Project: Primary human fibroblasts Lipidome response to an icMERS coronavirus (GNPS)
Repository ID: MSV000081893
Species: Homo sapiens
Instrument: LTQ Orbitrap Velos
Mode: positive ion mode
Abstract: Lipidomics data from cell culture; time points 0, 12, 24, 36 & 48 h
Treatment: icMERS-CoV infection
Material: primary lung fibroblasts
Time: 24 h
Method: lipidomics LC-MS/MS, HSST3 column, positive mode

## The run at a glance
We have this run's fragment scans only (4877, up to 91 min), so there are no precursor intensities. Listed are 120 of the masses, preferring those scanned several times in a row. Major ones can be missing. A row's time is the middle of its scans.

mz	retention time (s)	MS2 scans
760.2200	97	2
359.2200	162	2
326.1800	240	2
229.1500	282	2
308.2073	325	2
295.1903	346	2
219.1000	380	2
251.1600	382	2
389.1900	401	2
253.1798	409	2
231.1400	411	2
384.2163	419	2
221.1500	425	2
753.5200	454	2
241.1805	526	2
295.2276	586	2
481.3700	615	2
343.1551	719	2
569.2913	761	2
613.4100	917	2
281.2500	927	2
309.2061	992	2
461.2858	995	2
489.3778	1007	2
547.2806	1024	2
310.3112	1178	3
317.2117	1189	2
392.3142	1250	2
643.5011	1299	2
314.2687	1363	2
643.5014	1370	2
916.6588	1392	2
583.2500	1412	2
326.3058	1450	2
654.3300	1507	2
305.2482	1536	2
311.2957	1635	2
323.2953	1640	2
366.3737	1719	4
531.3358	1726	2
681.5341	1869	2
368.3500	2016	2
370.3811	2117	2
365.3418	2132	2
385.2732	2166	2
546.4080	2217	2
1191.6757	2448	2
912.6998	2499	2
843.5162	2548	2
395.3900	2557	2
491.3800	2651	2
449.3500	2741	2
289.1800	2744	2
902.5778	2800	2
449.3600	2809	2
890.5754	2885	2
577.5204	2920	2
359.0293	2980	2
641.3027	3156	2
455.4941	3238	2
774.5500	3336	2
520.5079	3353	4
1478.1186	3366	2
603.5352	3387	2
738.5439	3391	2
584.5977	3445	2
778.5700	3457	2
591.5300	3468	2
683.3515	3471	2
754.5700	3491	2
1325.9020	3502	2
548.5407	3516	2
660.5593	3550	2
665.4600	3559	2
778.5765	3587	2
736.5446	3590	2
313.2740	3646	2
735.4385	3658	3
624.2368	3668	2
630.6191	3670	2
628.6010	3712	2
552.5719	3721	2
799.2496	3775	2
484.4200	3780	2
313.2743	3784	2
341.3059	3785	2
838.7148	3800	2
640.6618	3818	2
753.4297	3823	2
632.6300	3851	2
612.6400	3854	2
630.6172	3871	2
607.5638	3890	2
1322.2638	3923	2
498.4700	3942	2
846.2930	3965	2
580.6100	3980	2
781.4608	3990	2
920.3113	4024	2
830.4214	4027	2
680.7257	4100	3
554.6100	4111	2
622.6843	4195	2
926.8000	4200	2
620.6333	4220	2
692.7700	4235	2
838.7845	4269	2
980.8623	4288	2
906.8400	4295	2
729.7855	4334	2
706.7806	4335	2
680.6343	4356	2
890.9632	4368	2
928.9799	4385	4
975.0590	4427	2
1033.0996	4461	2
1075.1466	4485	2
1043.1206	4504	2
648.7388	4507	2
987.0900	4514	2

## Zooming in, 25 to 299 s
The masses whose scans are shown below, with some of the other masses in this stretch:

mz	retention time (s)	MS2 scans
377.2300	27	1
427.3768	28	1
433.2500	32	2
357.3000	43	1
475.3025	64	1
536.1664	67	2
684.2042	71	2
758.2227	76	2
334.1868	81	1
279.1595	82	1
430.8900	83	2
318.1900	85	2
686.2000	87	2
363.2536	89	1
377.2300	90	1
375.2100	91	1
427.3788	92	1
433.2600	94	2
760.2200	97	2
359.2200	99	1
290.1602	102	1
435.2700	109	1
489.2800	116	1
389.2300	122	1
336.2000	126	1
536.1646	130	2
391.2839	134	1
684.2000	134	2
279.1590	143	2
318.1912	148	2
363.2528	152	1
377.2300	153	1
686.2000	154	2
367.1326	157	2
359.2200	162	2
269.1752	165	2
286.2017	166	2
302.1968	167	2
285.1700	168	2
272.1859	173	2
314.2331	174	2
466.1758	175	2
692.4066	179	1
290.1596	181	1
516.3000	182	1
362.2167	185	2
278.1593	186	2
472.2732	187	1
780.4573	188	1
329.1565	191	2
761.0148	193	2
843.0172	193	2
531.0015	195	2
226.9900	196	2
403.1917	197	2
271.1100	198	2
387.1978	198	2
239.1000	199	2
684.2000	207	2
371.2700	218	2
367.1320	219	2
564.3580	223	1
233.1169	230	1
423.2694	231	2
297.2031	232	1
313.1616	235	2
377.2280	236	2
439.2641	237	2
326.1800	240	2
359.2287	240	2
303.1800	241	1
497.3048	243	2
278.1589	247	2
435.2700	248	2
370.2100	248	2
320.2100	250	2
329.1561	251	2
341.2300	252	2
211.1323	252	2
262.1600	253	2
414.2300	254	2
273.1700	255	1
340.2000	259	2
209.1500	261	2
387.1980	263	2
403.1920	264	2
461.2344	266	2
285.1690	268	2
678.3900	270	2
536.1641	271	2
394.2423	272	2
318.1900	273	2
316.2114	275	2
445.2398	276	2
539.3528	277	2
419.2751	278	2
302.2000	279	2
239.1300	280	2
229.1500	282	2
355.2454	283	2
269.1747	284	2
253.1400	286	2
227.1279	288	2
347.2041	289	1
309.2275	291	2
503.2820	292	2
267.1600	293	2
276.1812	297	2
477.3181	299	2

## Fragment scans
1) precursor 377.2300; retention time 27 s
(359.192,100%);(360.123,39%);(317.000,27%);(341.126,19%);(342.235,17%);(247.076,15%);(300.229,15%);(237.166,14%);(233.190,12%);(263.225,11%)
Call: Tentative composition C20H34NaO5+. This scan alone may not settle the call. Much of the strong signal is not assigned to this ion.

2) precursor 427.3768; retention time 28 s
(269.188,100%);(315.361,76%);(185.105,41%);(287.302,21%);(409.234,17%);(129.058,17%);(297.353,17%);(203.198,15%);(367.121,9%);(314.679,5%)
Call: Tentative composition C26H51O4+. This scan alone may not settle the call. Much of the strong signal is not assigned to this ion.

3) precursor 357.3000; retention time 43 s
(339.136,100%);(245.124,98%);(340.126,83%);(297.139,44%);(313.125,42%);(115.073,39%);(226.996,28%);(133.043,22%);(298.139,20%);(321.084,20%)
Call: Tentative composition C21H41O4+. This scan alone may not settle the call. Much of the strong signal is not assigned to this ion.

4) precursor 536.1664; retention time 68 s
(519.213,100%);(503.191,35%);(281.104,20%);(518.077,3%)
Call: Reads as siloxane background ion. This scan alone may not settle the call.

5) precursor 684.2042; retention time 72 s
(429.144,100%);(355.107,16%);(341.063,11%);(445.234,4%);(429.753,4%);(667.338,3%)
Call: Reads as siloxane background ion. This scan alone may not settle the call.

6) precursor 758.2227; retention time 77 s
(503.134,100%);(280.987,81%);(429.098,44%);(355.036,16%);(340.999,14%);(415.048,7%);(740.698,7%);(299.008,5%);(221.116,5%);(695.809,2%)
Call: Reads as siloxane background ion. This scan alone may not settle the call.

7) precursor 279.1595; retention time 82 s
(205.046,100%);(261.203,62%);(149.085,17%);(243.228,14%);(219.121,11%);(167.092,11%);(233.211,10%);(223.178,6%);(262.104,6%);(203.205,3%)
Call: Tentative composition C16H23O4+. This scan alone may not settle the call. Much of the strong signal is not assigned to this ion.

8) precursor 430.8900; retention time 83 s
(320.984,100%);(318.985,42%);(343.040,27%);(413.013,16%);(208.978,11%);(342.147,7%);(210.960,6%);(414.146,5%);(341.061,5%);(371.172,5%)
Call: Reads as inorganic or metal-containing ion. This scan alone may not settle the call.

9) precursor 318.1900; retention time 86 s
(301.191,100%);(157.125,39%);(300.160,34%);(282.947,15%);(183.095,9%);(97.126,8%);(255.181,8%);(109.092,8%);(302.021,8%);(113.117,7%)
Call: Composition C15H28NO6+; not identified further. This scan alone may not settle the call.

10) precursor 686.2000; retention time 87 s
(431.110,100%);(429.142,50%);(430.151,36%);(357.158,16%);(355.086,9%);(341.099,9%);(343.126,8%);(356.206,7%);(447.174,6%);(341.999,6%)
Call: Reads as siloxane background ion. This scan alone may not settle the call.

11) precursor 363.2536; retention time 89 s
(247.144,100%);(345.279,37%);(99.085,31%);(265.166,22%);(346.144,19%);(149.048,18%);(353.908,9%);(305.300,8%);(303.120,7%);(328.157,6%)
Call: Composition C22H35O4+; not identified further. This scan alone may not settle the call. Much of the strong signal is not assigned to this ion.

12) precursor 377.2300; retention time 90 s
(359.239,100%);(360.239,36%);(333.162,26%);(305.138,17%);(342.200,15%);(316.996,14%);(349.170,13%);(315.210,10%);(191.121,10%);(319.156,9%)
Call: Tentative composition C20H34NaO5+. This scan alone may not settle the call. Much of the strong signal is not assigned to this ion.

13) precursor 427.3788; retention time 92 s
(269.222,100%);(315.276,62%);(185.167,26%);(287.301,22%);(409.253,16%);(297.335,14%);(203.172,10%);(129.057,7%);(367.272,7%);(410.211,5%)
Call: Tentative composition C26H51O4+. This scan alone may not settle the call. Much of the strong signal is not assigned to this ion.

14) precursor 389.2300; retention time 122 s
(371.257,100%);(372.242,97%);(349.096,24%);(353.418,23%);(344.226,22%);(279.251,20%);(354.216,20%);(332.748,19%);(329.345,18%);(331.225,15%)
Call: Tentative composition C21H34NaO5+. This scan alone may not settle the call. Much of the strong signal is not assigned to this ion.

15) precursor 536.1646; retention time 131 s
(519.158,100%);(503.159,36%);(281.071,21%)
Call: Reads as siloxane background ion. This scan alone may not settle the call.

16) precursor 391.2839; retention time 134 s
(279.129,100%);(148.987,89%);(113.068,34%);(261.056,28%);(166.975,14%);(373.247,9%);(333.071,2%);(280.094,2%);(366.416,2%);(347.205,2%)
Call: Composition C24H39O4+; not identified further. This scan alone may not settle the call. Much of the strong signal is not assigned to this ion.

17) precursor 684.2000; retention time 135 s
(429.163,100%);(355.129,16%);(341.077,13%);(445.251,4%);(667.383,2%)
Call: Reads as siloxane background ion. This scan alone may not settle the call.

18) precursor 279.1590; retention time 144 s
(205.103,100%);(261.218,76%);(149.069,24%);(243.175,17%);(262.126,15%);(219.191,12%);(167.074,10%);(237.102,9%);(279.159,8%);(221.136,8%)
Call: Composition C16H23O4+; not identified further. This scan alone may not settle the call. Much of the strong signal is not assigned to this ion.

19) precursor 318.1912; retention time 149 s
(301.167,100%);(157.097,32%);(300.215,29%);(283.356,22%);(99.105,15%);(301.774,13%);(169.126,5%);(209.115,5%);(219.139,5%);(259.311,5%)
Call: C15H28NO6+; most likely C15H24O6 as [M+NH4]+. No structure assigned. This scan alone may not settle the call.
Peak assignments: 301.167 = C15H25O6+ (NH3 lost) | 219.139 = C14H19O2+

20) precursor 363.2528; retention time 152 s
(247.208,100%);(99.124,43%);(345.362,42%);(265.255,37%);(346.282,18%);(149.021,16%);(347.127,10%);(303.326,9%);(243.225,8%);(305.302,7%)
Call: Tentative composition C22H35O4+. Likely class: Benzene and substituted derivatives.
Peak assignments: 265.255 = C18H33O+ (C4H2O3 lost) | 247.208 = C17H27O+

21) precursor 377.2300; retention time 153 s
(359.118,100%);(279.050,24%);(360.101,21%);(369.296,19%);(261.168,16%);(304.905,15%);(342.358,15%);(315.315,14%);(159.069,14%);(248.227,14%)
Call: Tentative composition C20H34NaO5+. This scan alone may not settle the call. Much of the strong signal is not assigned to this ion.

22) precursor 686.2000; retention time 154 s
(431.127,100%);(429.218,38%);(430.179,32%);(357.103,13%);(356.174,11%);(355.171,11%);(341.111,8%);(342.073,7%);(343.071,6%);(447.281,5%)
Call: Reads as siloxane background ion. This scan alone may not settle the call.

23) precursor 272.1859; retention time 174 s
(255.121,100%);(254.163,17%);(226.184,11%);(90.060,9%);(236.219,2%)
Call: Tentative composition C14H26NO4+. This scan alone may not settle the call. Much of the strong signal is not assigned to this ion.

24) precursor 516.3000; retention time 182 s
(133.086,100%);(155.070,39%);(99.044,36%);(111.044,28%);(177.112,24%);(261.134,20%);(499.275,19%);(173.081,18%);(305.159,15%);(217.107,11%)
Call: C22H46NO12+; most likely C22H42O12 as [M+NH4]+. No structure assigned.
Possible structures for C22H42O12 [M+NH4]+ (probability): OCCOCCOCCOCCOC1COC2C(OCCOCCOCCOCCO)COC12, p=0.11 | O=C(CCCCC(=O)OCCOCCOCCOCCO)OCCOCCOCCOCCO, p=0.05 | other, p=0.84
Peak assignments: 499.275 = C22H43O12+ (NH3 lost) | 261.134 = C12H21O6+ | 217.107 = C10H17O5+ | 177.112 = C8H17O4+ | 173.081 = C8H13O4+ | 155.070 = C8H11O3+ | 133.086 = C6H13O3+ | 111.044 = C6H7O2+ | 99.044 = C5H7O2+

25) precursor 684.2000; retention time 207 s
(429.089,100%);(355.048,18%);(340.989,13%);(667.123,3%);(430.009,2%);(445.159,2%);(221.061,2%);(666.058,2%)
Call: Reads as siloxane background ion. This scan alone may not settle the call.

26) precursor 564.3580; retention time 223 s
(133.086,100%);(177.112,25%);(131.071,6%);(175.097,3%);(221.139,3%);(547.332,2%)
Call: Best structure, with high confidence: dodecaethylene glycol, OCCOCCOCCOCCOCCOCCOCCOCCOCCOCCOCCOCCO (C24H50O13, [M+NH4]+).
Possible structures for C24H50O13 [M+NH4]+ (probability): dodecaethylene glycol, OCCOCCOCCOCCOCCOCCOCCOCCOCCOCCOCCOCCO, p=0.92 | other, p=0.08
Peak assignments: 177.112 = C8H17O4+ (*CCOCCOCCOCCO) | 133.086 = C6H13O3+ (*CCOCCOCCO) | 131.071 = C6H11O3+

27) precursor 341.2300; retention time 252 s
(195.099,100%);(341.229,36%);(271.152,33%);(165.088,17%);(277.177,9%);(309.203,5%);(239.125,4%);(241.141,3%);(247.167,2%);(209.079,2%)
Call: Candidate ion formulas, none certain: C17H34NaO5+ 0.12.

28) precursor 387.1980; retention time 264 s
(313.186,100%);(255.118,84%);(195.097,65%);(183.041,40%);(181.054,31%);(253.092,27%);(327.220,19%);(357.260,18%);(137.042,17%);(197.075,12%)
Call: Tentative composition C17H32NaO8+. This scan alone may not settle the call.

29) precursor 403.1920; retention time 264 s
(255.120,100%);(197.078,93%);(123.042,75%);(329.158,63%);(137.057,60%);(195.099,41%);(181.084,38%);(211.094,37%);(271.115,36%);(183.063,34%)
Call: No confident match or formula.

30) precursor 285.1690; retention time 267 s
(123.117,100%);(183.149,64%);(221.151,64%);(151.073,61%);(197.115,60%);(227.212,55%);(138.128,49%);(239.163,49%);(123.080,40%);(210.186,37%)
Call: Tentative composition C15H25O5+. This scan alone may not settle the call.

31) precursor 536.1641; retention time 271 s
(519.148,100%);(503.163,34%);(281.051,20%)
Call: Reads as siloxane background ion. This scan alone may not settle the call.

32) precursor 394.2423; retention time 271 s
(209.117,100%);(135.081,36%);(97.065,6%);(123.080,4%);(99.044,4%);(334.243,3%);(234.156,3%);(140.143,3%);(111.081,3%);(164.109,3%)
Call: Candidate ion formulas, none certain: C22H36NO3S+ 0.59. The first would be C22H35NO3S as [M+H]+. If C22H36NO3S+: fragment formulas: 209.117 C12H17O3+, 135.081 C9H11O+, 123.080 C8H11O+, 99.044 C5H7O2+, 97.065 C6H9O+.

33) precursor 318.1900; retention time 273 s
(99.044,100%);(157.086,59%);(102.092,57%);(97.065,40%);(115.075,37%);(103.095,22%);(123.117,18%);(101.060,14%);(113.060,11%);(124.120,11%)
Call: Tentative composition C15H28NO6+.
Peak assignments: 157.086 = C8H13O3+ | 123.117 = C9H15+ | 115.075 = C6H11O2+ | 113.060 = C6H9O2+ | 101.060 = C5H9O2+ | 99.044 = C5H7O2+ | 97.065 = C6H9O+

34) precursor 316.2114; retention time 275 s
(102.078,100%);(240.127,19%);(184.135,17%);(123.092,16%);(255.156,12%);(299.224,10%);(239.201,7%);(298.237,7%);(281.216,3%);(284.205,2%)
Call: Composition C16H30NO5+; not identified further. This scan alone may not settle the call.

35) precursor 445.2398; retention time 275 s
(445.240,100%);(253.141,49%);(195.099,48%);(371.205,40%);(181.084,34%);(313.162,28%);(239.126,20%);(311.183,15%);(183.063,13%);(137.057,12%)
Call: Tentative composition C20H38NaO9+.
Peak assignments: 445.240 = precursor | 313.162 = C14H26NaO6+ | 311.183 = C15H28NaO5+ | 253.141 = C12H22NaO4+ | 239.126 = C11H20NaO4+ | 195.099 = C9H16NaO3+ | 183.063 = C7H12NaO4+ | 181.084 = C8H14NaO3+ | 137.057 = C6H10NaO2+

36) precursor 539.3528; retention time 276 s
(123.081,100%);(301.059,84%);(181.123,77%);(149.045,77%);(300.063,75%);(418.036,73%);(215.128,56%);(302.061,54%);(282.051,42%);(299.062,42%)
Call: Unknown.

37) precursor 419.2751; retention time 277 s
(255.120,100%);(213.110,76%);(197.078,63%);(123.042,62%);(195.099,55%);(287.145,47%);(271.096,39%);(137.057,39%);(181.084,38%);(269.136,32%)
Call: Not annotated.

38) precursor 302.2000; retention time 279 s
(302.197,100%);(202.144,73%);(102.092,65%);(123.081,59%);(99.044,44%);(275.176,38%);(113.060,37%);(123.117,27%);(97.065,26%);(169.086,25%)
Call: Small ions: 123.117 C9H15+.

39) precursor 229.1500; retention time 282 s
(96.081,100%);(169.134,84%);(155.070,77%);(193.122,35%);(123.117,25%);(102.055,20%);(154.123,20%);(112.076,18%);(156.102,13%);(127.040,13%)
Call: Small ions: 96.081 C6H10N+.

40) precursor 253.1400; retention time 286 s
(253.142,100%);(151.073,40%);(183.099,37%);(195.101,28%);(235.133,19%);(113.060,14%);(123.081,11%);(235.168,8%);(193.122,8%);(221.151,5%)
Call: Unassigned.

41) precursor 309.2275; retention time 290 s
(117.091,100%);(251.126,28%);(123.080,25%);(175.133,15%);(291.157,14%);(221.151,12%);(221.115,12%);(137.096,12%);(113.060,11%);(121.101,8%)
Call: [M+H]+ of C15H32O6; a weak lead is PPG (5), CC(O)COC(C)COC(C)COC(C)COC(C)CO or something close to it.
Possible structures for C15H32O6 [M+H]+ (probability): PPG (5), CC(O)COC(C)COC(C)COC(C)COC(C)CO, p=0.24 | 1,2,3-Tris((1-ethoxy)ethoxy)propane, CCOC(C)OCC(COC(C)OCC)OC(C)OCC, p=0.08 | other, p=0.68
Peak assignments: 175.133 = C9H19O3+ | 137.096 = C9H13O+ | 123.080 = C8H11O+ | 121.101 = C9H13+ | 117.091 = C6H13O2+ | 113.060 = C6H9O2+

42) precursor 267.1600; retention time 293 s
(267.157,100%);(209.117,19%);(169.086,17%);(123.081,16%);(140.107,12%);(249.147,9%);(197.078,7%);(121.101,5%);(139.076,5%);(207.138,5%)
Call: C15H23O4+; most likely C15H22O4 as [M+H]+. No structure assigned.
Peak assignments: 267.157 = precursor | 249.147 = C15H21O3+ (H2O lost) | 209.117 = C12H17O3+ (C3H6O lost) | 207.138 = C13H19O2+ (C2H4O2 lost) | 169.086 = C9H13O3+ (C6H10O lost) | 139.076 = C8H11O2+ | 123.081 = C8H11O+ | 121.101 = C9H13+

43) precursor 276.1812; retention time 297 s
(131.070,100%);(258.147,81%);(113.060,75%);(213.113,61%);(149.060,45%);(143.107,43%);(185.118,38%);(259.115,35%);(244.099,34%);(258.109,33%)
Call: Tentative composition C13H26NO5+.
Peak assignments: 213.113 = C11H17O4+ | 185.118 = C10H17O3+ (C3H9NO2 lost) | 149.060 = C9H9O2+ | 143.107 = C8H15O2+ | 131.070 = C6H11O3+ | 113.060 = C6H9O2+

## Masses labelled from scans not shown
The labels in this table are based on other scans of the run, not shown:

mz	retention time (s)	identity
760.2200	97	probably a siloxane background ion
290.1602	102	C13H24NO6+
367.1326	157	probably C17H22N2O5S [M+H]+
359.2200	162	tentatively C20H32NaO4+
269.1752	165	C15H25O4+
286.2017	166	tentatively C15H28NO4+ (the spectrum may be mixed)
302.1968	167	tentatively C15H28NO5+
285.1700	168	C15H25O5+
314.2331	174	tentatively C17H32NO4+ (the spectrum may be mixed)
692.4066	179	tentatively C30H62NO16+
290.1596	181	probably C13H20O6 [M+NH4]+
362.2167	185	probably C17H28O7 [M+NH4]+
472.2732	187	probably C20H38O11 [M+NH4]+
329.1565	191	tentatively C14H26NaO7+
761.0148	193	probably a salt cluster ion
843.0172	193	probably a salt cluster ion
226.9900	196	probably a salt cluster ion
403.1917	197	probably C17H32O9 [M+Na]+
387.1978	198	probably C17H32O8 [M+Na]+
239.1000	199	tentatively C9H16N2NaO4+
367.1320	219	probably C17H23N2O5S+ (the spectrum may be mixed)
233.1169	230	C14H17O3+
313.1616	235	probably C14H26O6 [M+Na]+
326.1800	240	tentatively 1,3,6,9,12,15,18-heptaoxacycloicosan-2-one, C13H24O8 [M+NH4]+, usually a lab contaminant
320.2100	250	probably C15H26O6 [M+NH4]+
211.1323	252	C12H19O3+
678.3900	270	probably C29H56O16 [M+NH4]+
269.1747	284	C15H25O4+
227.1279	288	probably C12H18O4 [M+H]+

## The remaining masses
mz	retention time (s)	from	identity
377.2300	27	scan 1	tentatively C20H34NaO5+ (the spectrum may be mixed)
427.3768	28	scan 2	tentatively C26H51O4+ (the spectrum may be mixed)
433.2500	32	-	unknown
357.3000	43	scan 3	tentatively C21H41O4+ (the spectrum may be mixed)
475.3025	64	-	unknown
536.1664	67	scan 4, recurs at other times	probably a siloxane background ion (perhaps background, or a peak's tail)
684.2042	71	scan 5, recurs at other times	probably a siloxane background ion (perhaps background, or a peak's tail)
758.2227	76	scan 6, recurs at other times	probably a siloxane background ion (perhaps background, or a peak's tail)
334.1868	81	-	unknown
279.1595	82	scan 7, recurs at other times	tentatively C16H23O4+ (the spectrum may be mixed) (perhaps background, or a peak's tail)
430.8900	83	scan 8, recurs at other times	probably an inorganic or metal-containing ion (perhaps background, or a peak's tail)
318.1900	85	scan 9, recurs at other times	probably C15H28NO6+ (perhaps background, or a peak's tail)
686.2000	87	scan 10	probably a siloxane background ion
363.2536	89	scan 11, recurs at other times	probably C22H35O4+ (the spectrum may be mixed) (perhaps background, or a peak's tail)
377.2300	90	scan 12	tentatively C20H34NaO5+ (the spectrum may be mixed)
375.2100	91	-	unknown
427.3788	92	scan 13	tentatively C26H51O4+ (the spectrum may be mixed)
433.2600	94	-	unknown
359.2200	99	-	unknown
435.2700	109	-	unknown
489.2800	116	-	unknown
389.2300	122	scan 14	tentatively C21H34NaO5+ (the spectrum may be mixed)
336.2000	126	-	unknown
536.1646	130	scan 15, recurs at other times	probably a siloxane background ion (perhaps background, or a peak's tail)
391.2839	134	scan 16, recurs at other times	probably C24H39O4+ (the spectrum may be mixed) (perhaps background, or a peak's tail)
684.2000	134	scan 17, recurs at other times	probably a siloxane background ion (perhaps background, or a peak's tail)
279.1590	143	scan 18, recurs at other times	probably C16H23O4+ (the spectrum may be mixed) (perhaps background, or a peak's tail)
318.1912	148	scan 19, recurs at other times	probably C15H24O6 [M+NH4]+ (perhaps background, or a peak's tail)
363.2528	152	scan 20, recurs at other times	tentatively C22H35O4+ (perhaps background, or a peak's tail)
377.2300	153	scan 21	tentatively C20H34NaO5+ (the spectrum may be mixed)
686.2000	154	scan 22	probably a siloxane background ion
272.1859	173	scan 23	tentatively C14H26NO4+ (the spectrum may be mixed)
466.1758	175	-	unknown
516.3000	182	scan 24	probably C22H42O12 [M+NH4]+
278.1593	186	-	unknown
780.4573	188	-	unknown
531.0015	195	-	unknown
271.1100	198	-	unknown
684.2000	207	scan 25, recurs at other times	probably a siloxane background ion (perhaps background, or a peak's tail)
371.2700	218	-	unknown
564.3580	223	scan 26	dodecaethylene glycol, C24H50O13 [M+NH4]+, usually a lab contaminant
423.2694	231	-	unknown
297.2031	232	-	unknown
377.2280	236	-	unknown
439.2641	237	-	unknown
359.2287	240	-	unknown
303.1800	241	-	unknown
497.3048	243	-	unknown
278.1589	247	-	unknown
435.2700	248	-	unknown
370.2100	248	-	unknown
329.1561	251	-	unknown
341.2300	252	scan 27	unknown
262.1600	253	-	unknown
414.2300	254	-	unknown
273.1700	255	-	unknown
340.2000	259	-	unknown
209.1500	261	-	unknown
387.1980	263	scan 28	tentatively C17H32NaO8+
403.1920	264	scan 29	unknown
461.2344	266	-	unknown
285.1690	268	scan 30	tentatively C15H25O5+
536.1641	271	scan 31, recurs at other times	probably a siloxane background ion (perhaps background, or a peak's tail)
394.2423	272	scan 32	unknown
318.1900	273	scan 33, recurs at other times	tentatively C15H28NO6+ (perhaps background, or a peak's tail)
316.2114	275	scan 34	probably C16H30NO5+
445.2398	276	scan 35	tentatively C20H38NaO9+
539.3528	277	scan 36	unknown
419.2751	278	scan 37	unknown
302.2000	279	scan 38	unknown
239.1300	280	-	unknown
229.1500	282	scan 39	unknown
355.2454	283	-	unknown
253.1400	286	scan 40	unknown
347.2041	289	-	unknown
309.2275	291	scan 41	tentatively PPG (5) or an isomer, C15H32O6 [M+H]+, usually a lab contaminant
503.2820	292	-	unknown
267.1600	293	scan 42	probably C15H22O4 [M+H]+
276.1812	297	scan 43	tentatively C13H26NO5+
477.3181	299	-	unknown